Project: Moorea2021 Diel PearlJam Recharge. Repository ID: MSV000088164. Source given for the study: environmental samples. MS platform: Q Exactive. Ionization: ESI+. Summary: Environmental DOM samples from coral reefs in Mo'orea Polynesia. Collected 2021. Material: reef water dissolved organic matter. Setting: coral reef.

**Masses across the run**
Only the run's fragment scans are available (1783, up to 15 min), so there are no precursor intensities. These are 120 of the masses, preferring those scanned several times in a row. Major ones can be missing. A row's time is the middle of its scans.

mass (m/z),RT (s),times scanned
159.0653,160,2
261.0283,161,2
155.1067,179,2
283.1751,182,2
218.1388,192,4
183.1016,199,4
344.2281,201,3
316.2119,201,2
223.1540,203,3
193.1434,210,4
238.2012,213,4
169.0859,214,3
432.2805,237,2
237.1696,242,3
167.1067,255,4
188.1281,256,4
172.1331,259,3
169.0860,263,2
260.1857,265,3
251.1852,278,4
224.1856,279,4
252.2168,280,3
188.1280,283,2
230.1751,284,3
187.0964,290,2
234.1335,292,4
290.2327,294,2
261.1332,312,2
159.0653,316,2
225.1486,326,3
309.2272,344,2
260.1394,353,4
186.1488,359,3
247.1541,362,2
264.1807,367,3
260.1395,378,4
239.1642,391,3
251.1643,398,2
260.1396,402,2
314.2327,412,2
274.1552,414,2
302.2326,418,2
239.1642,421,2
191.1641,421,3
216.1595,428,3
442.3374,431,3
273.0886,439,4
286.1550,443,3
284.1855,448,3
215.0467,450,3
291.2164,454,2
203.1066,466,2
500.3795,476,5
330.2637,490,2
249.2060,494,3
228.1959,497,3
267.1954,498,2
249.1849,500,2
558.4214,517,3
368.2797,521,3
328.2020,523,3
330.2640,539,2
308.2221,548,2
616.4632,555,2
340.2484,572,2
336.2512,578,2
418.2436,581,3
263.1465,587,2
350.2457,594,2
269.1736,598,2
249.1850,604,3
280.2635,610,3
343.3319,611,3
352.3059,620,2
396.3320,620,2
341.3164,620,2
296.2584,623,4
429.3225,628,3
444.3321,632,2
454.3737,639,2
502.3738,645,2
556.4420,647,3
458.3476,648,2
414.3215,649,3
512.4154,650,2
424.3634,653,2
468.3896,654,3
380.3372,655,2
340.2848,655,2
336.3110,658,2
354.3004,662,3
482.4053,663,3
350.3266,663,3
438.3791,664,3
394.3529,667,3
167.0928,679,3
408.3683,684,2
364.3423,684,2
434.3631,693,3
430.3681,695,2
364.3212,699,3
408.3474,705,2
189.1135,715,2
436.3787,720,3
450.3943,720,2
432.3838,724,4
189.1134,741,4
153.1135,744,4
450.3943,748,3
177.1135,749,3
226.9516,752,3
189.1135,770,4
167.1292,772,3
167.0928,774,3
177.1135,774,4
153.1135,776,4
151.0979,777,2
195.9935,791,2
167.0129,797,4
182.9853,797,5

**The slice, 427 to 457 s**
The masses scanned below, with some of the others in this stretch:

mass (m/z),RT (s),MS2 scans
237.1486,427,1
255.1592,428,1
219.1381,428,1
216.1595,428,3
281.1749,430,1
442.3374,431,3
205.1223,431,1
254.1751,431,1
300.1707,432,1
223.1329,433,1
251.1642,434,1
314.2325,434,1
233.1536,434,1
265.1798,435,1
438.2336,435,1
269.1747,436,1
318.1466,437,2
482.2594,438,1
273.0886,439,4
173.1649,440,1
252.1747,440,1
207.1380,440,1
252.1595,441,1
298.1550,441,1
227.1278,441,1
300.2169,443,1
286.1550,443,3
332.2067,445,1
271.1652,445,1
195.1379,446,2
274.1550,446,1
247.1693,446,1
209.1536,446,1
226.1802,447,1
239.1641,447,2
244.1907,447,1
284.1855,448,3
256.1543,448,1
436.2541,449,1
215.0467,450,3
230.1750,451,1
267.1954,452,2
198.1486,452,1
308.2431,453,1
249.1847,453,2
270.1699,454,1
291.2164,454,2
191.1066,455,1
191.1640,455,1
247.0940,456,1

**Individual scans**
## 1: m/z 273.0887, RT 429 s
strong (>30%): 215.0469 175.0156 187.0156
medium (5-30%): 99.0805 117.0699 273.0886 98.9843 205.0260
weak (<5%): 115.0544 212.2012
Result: Tentative composition C12H18O5P+.
Assigned peaks: m/z 273.0886 precursor; m/z 215.0469 C9H12O4P+; m/z 205.0260 C7H10O5P+; m/z 187.0156 C7H8O4P+; m/z 175.0156 C6H8O4P+; m/z 117.0699 C9H9+; m/z 99.0805 C6H11O+; m/z 98.9843 H4O4P+

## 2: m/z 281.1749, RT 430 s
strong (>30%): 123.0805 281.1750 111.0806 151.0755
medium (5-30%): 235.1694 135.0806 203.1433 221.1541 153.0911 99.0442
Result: Ion formula C16H25O4+; adduct and structure open.
Assigned peaks: m/z 281.1750 precursor; m/z 235.1694 C15H23O2+; m/z 221.1541 C14H21O2+; m/z 203.1433 C14H19O+; m/z 153.0911 C9H13O2+; m/z 151.0755 C9H11O2+; m/z 135.0806 C9H11O+; m/z 123.0805 C8H11O+; m/z 111.0806 C7H11O+; m/z 99.0442 C5H7O2+

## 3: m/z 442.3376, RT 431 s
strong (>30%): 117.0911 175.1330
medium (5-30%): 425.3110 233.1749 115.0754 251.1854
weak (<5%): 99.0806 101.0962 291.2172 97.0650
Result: [M+NH4]+ of C21H44O8, probably PPG (7), CC(O)COC(C)COC(C)COC(C)COC(C)COC(C)COC(C)CO. Class: Organooxygen compounds.
Candidates for C21H44O8 [M+NH4]+, with the chance of each: PPG (7), CC(O)COC(C)COC(C)COC(C)COC(C)COC(C)COC(C)CO, p=0.76; CC(O)COCC(C)OCC(C)OCC(C)OCC(C)OCC(C)OCC(C)O, p=0.04; something else, p=0.20
Assigned peaks: m/z 425.3110 C21H45O8+; m/z 251.1854 C12H27O5+; m/z 233.1749 C12H25O4+; m/z 175.1330 C9H19O3+; m/z 117.0911 C6H13O2+; m/z 115.0754 C6H11O2+; m/z 99.0806 C6H11O+

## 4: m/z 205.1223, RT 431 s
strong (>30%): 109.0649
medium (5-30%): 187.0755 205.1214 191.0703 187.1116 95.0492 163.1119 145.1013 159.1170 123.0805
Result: Ion formula C13H17O2+; adduct and structure open.
Assigned peaks: m/z 205.1214 precursor; m/z 187.1116 C13H15O+; m/z 163.1119 C11H15O+; m/z 159.1170 C12H15+; m/z 145.1013 C11H13+; m/z 123.0805 C8H11O+; m/z 109.0649 C7H9O+; m/z 95.0492 C6H7O+

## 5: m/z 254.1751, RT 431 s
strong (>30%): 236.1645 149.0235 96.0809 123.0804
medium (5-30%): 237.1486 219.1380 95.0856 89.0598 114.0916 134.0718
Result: Ion formula C14H24NO3+; adduct and structure open.
Assigned peaks: m/z 237.1486 C14H21O3+; m/z 236.1645 C14H22NO2+; m/z 219.1380 C14H19O2+; m/z 134.0718 C9H10O+•; m/z 123.0804 C8H11O+; m/z 114.0916 C6H12NO+; m/z 96.0809 C6H10N+; m/z 95.0856 C7H11+

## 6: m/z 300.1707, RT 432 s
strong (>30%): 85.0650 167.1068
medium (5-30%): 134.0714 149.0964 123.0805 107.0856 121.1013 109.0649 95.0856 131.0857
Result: Tentative composition C17H22N3O2+.
Assigned peaks: m/z 167.1068 C10H15O2+; m/z 149.0964 C10H13O+; m/z 134.0714 C7H8N3+; m/z 131.0857 C10H11+; m/z 123.0805 C8H11O+; m/z 121.1013 C9H13+; m/z 109.0649 C7H9O+; m/z 107.0856 C8H11+; m/z 95.0856 C7H11+; m/z 85.0650 C5H9O+

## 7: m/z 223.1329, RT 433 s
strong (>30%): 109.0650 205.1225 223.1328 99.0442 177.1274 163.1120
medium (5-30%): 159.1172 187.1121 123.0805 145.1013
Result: Ion formula C13H19O3+; adduct and structure open.
Assigned peaks: m/z 223.1328 precursor; m/z 205.1225 C13H17O2+; m/z 187.1121 C13H15O+; m/z 177.1274 C12H17O+; m/z 163.1120 C11H15O+; m/z 159.1172 C12H15+; m/z 145.1013 C11H13+; m/z 123.0805 C8H11O+; m/z 109.0650 C7H9O+; m/z 99.0442 C5H7O2+

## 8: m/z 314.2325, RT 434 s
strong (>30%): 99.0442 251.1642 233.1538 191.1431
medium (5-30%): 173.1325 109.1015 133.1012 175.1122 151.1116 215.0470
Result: Ion C17H32NO4+, likely [M+NH4]+ of C17H28O4; structure open.
Assigned peaks: m/z 251.1642 C15H23O3+; m/z 233.1538 C15H21O2+; m/z 151.1116 C10H15O+; m/z 133.1012 C10H13+; m/z 109.1015 C8H13+; m/z 99.0442 C5H7O2+

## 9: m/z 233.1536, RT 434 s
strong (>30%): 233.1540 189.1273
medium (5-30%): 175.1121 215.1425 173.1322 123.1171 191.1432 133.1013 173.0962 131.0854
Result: Ion formula C15H21O2+; adduct and structure open.
Assigned peaks: m/z 233.1540 precursor; m/z 215.1425 C15H19O+; m/z 191.1432 C13H19O+; m/z 189.1273 C13H17O+; m/z 175.1121 C12H15O+; m/z 173.1322 C13H17+; m/z 173.0962 C12H13O+; m/z 133.1013 C10H13+; m/z 131.0854 C10H11+; m/z 123.1171 C9H15+

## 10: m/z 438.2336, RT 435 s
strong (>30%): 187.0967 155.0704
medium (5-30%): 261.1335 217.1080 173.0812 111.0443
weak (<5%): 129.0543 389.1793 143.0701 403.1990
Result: Ion C19H36NO10+, likely [M+NH4]+ of C19H32O10; structure open. Class: Carboxylic acids and derivatives.
Assigned peaks: m/z 261.1335 C12H21O6+; m/z 217.1080 C10H17O5+; m/z 187.0967 C9H15O4+; m/z 173.0812 C8H13O4+; m/z 155.0704 C8H11O3+; m/z 129.0543 C6H9O3+; m/z 111.0443 C6H7O2+

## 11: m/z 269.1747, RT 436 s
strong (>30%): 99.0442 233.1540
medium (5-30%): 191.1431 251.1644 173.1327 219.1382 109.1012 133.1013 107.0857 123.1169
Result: Ion formula C15H25O4+; adduct and structure open.
Assigned peaks: m/z 251.1644 C15H23O3+; m/z 233.1540 C15H21O2+; m/z 219.1382 C14H19O2+; m/z 191.1431 C13H19O+; m/z 173.1327 C13H17+; m/z 133.1013 C10H13+; m/z 123.1169 C9H15+; m/z 109.1012 C8H13+; m/z 107.0857 C8H11+; m/z 99.0442 C5H7O2+

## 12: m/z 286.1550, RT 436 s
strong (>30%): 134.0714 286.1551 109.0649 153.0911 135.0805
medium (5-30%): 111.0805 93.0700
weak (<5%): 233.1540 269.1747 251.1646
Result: Ion C16H20N3O2+, likely [M+H]+ of C16H19N3O2; structure open.
Assigned peaks: m/z 286.1551 precursor; m/z 153.0911 C9H13O2+; m/z 135.0805 C9H11O+; m/z 134.0714 C7H8N3+; m/z 111.0805 C7H11O+; m/z 109.0649 C7H9O+; m/z 93.0700 C7H9+

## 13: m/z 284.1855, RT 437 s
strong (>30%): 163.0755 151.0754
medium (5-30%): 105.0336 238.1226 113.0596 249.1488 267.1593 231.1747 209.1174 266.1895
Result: Tentative composition C15H26NO4+.

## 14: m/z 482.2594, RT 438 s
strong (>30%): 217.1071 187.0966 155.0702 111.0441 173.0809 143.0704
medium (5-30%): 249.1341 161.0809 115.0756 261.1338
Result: Ion C21H40NO11+, likely [M+NH4]+ of C21H36O11; structure open.
Assigned peaks: m/z 261.1338 C12H21O6+; m/z 249.1341 C11H21O6+; m/z 217.1071 C10H17O5+; m/z 187.0966 C9H15O4+; m/z 173.0809 C8H13O4+; m/z 161.0809 C7H13O4+; m/z 155.0702 C8H11O3+; m/z 143.0704 C7H11O3+; m/z 115.0756 C6H11O2+; m/z 111.0441 C6H7O2+

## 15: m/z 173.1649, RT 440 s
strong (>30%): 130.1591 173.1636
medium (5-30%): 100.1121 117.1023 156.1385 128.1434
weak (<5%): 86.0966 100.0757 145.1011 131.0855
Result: Ion C9H21N2O+, likely [M+H]+ of C9H20N2O; structure open. Class: Organic carbonic acids and derivatives.
Candidates for C9H20N2O [M+H]+, with the chance of each: 1,1-dibutylurea, CCCCN(CCCC)C(N)=O, p=0.46; something else, p=0.54
Assigned peaks: m/z 173.1636 precursor; m/z 156.1385 C9H18NO+; m/z 130.1591 C8H20N+; m/z 128.1434 C8H18N+; m/z 117.1023 C5H13N2O+; m/z 100.1121 C6H14N+; m/z 100.0757 C5H10NO+; m/z 86.0966 C5H12N+

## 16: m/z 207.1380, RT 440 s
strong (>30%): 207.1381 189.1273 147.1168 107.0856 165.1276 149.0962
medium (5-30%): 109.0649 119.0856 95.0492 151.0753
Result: Ion formula C13H19O2+; adduct and structure open.
Candidates for C13H18O2 [M+H]+, with the chance of each: 4-Oxo-b-ionone, CC(=O)C=CC1=C(C)C(=O)CCC1(C)C, p=0.11; 3,5,5-trimethyl-4-[(E)-3-oxobut-1-enyl]cyclohex-2-en-1-one, CC(=O)C=CC1C(C)=CC(=O)CC1(C)C, p=0.06; something else, p=0.83
Assigned peaks: m/z 207.1381 precursor; m/z 189.1273 C13H17O+; m/z 165.1276 C11H17O+; m/z 151.0753 C9H11O2+; m/z 149.0962 C10H13O+; m/z 147.1168 C11H15+; m/z 119.0856 C9H11+; m/z 109.0649 C7H9O+; m/z 107.0856 C8H11+; m/z 95.0492 C6H7O+

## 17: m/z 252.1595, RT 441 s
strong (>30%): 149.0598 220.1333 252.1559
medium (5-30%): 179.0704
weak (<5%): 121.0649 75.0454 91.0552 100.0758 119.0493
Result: Ion C14H22NO3+, likely [M+H]+ of C14H21NO3; structure open. Class: Benzene and substituted derivatives.
Candidates for C14H21NO3 [M+H]+, with the chance of each: CCN(CC)C(=O)c1cccc(C(OC)OC)c1 (in silico), p=0.14; N,N-diethyl-4-methoxy-3-(methoxymethyl)benzamide, CCN(CC)C(=O)c1ccc(OC)c(COC)c1, p=0.04; something else, p=0.82
Assigned peaks: m/z 220.1333 C13H18NO2+; m/z 179.0704 C10H11O3+; m/z 149.0598 C9H9O2+

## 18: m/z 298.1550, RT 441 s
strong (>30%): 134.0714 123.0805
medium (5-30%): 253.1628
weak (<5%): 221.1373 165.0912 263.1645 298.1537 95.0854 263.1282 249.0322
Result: Ion C17H20N3O2+, likely [M+H]+ of C17H19N3O2; structure open.
Assigned peaks: m/z 298.1537 precursor; m/z 134.0714 C7H8N3+; m/z 123.0805 C8H11O+

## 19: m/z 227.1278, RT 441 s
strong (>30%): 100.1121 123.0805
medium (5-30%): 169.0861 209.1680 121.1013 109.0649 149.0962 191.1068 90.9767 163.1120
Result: Ion C12H19O4+, likely [M+H]+ of C12H18O4; structure open.

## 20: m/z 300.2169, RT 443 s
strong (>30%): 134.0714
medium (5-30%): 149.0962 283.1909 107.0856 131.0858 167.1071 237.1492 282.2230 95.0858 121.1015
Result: Tentative composition C16H30NO4+.

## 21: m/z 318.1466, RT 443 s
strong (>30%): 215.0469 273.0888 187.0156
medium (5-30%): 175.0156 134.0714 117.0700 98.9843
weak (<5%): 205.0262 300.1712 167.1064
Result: Ranked ion formulas (unconfirmed): C14H25NO5P+ 0.61. If right, neutral C14H24NO5P, [M+H]+. Assuming C14H25NO5P+: assigned ions: 273.0888 C12H18O5P+, 215.0469 C9H12O4P+, 187.0156 C7H8O4P+, 175.0156 C6H8O4P+, 117.0700 C9H9+, 98.9843 H4O4P+. Mass differences fit C2H7N to 273.0888.

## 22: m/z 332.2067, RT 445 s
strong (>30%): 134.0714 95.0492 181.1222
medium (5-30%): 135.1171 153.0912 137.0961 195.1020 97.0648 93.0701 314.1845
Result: Ion C16H30NO6+, likely [M+NH4]+ of C16H26O6; structure open. This scan alone may not settle the call.
Assigned peaks: m/z 181.1222 C11H17O2+; m/z 153.0912 C9H13O2+; m/z 137.0961 C9H13O+; m/z 135.1171 C10H15+; m/z 97.0648 C6H9O+; m/z 95.0492 C6H7O+; m/z 93.0701 C7H9+

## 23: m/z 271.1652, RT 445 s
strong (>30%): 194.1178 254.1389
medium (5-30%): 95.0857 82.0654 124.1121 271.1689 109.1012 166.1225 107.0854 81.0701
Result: Ion C13H23N2O4+, likely [M+NH4]+ of C13H19NO4; structure open.
Assigned peaks: m/z 254.1389 C13H20NO4+; m/z 194.1178 C11H16NO2+; m/z 166.1225 C10H16NO+; m/z 124.1121 C8H14N+; m/z 109.1012 C8H13+; m/z 107.0854 C8H11+; m/z 95.0857 C7H11+; m/z 82.0654 C5H8N+; m/z 81.0701 C6H9+

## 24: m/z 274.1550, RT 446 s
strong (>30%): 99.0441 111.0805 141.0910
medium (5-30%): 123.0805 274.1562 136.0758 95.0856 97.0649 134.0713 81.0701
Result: Ion C15H20N3O2+, likely [M+H]+ of C15H19N3O2; structure open.
Assigned peaks: m/z 274.1562 precursor; m/z 141.0910 C8H13O2+; m/z 136.0758 C8H10NO+; m/z 134.0713 C7H8N3+; m/z 123.0805 C8H11O+; m/z 111.0805 C7H11O+; m/z 99.0441 C5H7O2+; m/z 97.0649 C6H9O+; m/z 95.0856 C7H11+; m/z 81.0701 C6H9+

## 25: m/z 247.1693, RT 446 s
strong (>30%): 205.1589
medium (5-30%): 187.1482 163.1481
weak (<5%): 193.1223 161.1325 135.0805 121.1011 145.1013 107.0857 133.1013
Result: Ion formula C16H23O2+; adduct and structure open.
Assigned peaks: m/z 205.1589 C14H21O+; m/z 193.1223 C12H17O2+; m/z 187.1482 C14H19+; m/z 163.1481 C12H19+

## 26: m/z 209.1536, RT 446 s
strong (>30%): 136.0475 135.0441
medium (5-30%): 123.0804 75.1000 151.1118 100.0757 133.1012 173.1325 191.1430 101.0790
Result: Ion C13H21O2+, likely [M+H]+ of C13H20O2; structure open.

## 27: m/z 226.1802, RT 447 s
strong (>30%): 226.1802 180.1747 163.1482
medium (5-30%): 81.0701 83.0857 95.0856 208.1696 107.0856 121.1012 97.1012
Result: Level 3: related to the [M+H-H2O]+ ion of Brassylic acid, O=C(O)CCCCCCCCCCCC(=O)O, with +HN -O (-0.9840 Da). Ion formula C13H24NO2+. Most simply O replaced by NH (such as acid to amide), position undetermined. The formula is firmer than the structure.
Assigned peaks: m/z 226.1802 precursor; m/z 208.1696 C13H22NO+; m/z 180.1747 C12H22N+; m/z 163.1482 C12H19+; m/z 121.1012 C9H13+; m/z 107.0856 C8H11+; m/z 97.1012 C7H13+; m/z 95.0856 C7H11+; m/z 83.0857 C6H11+; m/z 81.0701 C6H9+

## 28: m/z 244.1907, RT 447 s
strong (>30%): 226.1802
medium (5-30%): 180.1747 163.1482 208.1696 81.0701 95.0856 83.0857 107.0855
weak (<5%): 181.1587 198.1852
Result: Ion C13H26NO3+, likely [M+H]+ of C13H25NO3; structure open. Class: Fatty Acyls.
Candidates for C13H25NO3 [M+H]+, with the chance of each: 13-amino-13-oxotridecanoic acid, NC(=O)CCCCCCCCCCCC(=O)O (in silico), p=0.21; something else, p=0.79
Assigned peaks: m/z 226.1802 C13H24NO2+; m/z 208.1696 C13H22NO+; m/z 198.1852 C12H24NO+; m/z 181.1587 C12H21O+; m/z 180.1747 C12H22N+; m/z 163.1482 C12H19+; m/z 107.0855 C8H11+; m/z 95.0856 C7H11+; m/z 83.0857 C6H11+; m/z 81.0701 C6H9+

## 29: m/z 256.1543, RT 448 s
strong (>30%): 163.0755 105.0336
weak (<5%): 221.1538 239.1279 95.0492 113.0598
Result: Ion formula C13H22NO4+; adduct and structure open. Class: Benzene and substituted derivatives.
Assigned peaks: m/z 163.0755 C10H11O2+; m/z 105.0336 C7H5O+

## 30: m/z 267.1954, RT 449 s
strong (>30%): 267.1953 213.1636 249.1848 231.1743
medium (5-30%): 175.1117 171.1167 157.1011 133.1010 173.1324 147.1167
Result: Ion C16H27O3+, likely [M+H]+ of C16H26O3; structure open.
Assigned peaks: m/z 267.1953 precursor; m/z 249.1848 C16H25O2+; m/z 231.1743 C16H23O+; m/z 213.1636 C16H21+; m/z 173.1324 C13H17+; m/z 171.1167 C13H15+; m/z 147.1167 C11H15+; m/z 133.1010 C10H13+

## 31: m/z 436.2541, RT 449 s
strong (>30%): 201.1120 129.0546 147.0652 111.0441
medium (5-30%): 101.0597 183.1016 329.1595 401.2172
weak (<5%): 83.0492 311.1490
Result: [M+NH4]+ of C20H34O9, probably (AA-BD)2 linear, O=C(O)CCCCC(=O)OCCCCOC(=O)CCCCC(=O)OCCCCO. Class: Hydroxy acids and derivatives.
Candidates for C20H34O9 [M+NH4]+, with the chance of each: (AA-BD)2 linear, O=C(O)CCCCC(=O)OCCCCOC(=O)CCCCC(=O)OCCCCO, p=0.82; something else, p=0.18
Assigned peaks: m/z 401.2172 C20H33O8+; m/z 201.1120 C10H17O4+; m/z 183.1016 C10H15O3+; m/z 147.0652 C6H11O4+ (*OC(=O)CCCCC(=O)O); m/z 129.0546 C6H9O3+; m/z 111.0441 C6H7O2+; m/z 101.0597 C5H9O2+ (*CCCCC(=O)O); m/z 83.0492 C5H7O+

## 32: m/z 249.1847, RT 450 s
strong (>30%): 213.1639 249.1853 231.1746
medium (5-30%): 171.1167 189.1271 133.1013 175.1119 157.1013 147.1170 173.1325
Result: Appears at about the same time as scan 30, and the two masses fit one molecule, C16H26O3, as [M+H]+ there and [M+H-H2O]+ here. The ion is then C16H25O2+.
Assigned peaks: m/z 249.1853 precursor; m/z 231.1746 C16H23O+; m/z 213.1639 C16H21+; m/z 189.1271 C13H17O+; m/z 175.1119 C12H15O+; m/z 173.1325 C13H17+; m/z 171.1167 C13H15+; m/z 147.1170 C11H15+; m/z 133.1013 C10H13+

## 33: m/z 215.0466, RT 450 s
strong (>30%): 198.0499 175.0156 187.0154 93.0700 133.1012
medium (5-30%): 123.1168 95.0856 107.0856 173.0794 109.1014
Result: Mass differences fit C2H4 to 187.0154. Fragments with one fitting formula: 107.0856 C8H11+, 95.0856 C7H11+, 93.0700 C7H9+.

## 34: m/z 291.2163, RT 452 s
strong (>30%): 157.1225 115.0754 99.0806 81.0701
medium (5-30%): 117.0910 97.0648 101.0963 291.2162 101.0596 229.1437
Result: Ion C15H31O5+, likely [M+H]+ of C15H30O5; structure open.
Assigned peaks: m/z 291.2162 precursor; m/z 229.1437 C12H21O4+; m/z 157.1225 C9H17O2+; m/z 117.0910 C6H13O2+; m/z 115.0754 C6H11O2+; m/z 101.0963 C6H13O+; m/z 101.0596 C5H9O2+; m/z 99.0806 C6H11O+; m/z 97.0648 C6H9O+; m/z 81.0701 C6H9+

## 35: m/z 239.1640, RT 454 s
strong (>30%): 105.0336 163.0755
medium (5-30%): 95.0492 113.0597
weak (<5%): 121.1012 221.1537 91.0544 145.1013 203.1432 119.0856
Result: Ion C14H23O3+, likely [M+H]+ of C14H22O3; structure open.
Assigned peaks: m/z 113.0597 C6H9O2+; m/z 105.0336 C7H5O+; m/z 95.0492 C6H7O+

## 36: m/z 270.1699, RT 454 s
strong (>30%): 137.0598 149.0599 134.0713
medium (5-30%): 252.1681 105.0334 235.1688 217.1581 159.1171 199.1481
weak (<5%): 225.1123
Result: Tentative composition C14H24NO4+.

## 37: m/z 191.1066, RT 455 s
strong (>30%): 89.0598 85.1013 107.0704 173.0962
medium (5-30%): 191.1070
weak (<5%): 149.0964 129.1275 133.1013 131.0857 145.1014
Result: Ion C12H15O2+, likely [M+H]+ of C12H14O2; structure open.
Assigned peaks: m/z 191.1070 precursor; m/z 173.0962 C12H13O+

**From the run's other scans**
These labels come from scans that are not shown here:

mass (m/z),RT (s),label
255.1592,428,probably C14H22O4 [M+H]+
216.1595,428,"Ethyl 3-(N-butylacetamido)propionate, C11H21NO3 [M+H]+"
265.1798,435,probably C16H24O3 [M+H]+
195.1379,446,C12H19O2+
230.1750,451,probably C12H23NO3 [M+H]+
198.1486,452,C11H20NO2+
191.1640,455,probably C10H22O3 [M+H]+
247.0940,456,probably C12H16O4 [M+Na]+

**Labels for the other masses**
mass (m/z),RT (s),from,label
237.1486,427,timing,probably [M+H-H2O]+ of the molecule that gives 255.1592 (C14H22O4)
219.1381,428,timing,probably [M+H-2H2O]+ of the molecule that gives 255.1592 (C14H22O4)
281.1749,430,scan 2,C16H25O4+
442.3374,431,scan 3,"likely PPG (7), C21H44O8 [M+NH4]+, usually a lab contaminant"
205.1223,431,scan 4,C13H17O2+
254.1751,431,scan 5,C14H24NO3+
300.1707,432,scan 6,tentatively C17H22N3O2+
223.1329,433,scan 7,C13H19O3+
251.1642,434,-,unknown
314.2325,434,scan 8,probably C17H28O4 [M+NH4]+
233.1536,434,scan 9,C15H21O2+
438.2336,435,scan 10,probably C19H32O10 [M+NH4]+
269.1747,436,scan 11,C15H25O4+
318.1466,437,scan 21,unknown
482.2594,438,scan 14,probably C21H36O11 [M+NH4]+
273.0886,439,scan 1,tentatively C12H18O5P+
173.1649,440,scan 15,probably C9H20N2O [M+H]+
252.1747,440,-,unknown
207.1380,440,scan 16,C13H19O2+
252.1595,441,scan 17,probably C14H21NO3 [M+H]+
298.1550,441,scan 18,probably C17H19N3O2 [M+H]+
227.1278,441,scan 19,probably C12H18O4 [M+H]+
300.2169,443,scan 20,tentatively C16H30NO4+
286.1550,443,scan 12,probably C16H19N3O2 [M+H]+
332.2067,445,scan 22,probably C16H26O6 [M+NH4]+
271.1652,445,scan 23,probably C13H19NO4 [M+NH4]+
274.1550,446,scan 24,probably C15H19N3O2 [M+H]+
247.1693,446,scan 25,C16H23O2+
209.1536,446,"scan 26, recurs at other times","probably C13H20O2 [M+H]+ (perhaps background, or a peak's tail)"
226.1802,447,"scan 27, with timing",probably [M+H-H2O]+ of the molecule that gives 244.1907 (C13H25NO3)
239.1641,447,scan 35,probably C14H22O3 [M+H]+
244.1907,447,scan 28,probably C13H25NO3 [M+H]+
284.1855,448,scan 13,tentatively C15H26NO4+
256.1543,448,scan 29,C13H22NO4+
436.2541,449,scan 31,"likely (AA-BD)2 linear, C20H34O9 [M+NH4]+, usually a lab contaminant"
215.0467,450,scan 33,unknown
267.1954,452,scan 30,probably C16H26O3 [M+H]+
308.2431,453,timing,probably [M+NH4]+ of the molecule that gives 291.2164 (C15H30O5)
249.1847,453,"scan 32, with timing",probably [M+H-H2O]+ of the molecule that gives 267.1954 (C16H26O3)
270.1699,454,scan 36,tentatively C14H24NO4+
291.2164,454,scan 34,probably C15H30O5 [M+H]+
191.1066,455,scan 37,probably C12H14O2 [M+H]+

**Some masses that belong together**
- At 428 s, 3 masses probably come from one molecule, C14H22O4: 255.1592 [M+H]+, 237.1486 [M+H-H2O]+ and 219.1381 [M+H-2H2O]+.
- At 447 s, 2 masses probably come from one molecule, C13H25NO3: 244.1907 [M+H]+ and 226.1802 [M+H-H2O]+.
- At 452 s, 2 masses probably come from one molecule, C16H26O3: 267.1954 [M+H]+ and 249.1847 [M+H-H2O]+.
- At 454 s, 2 masses probably come from one molecule, C15H30O5: 291.2164 [M+H]+ and 308.2431 [M+NH4]+.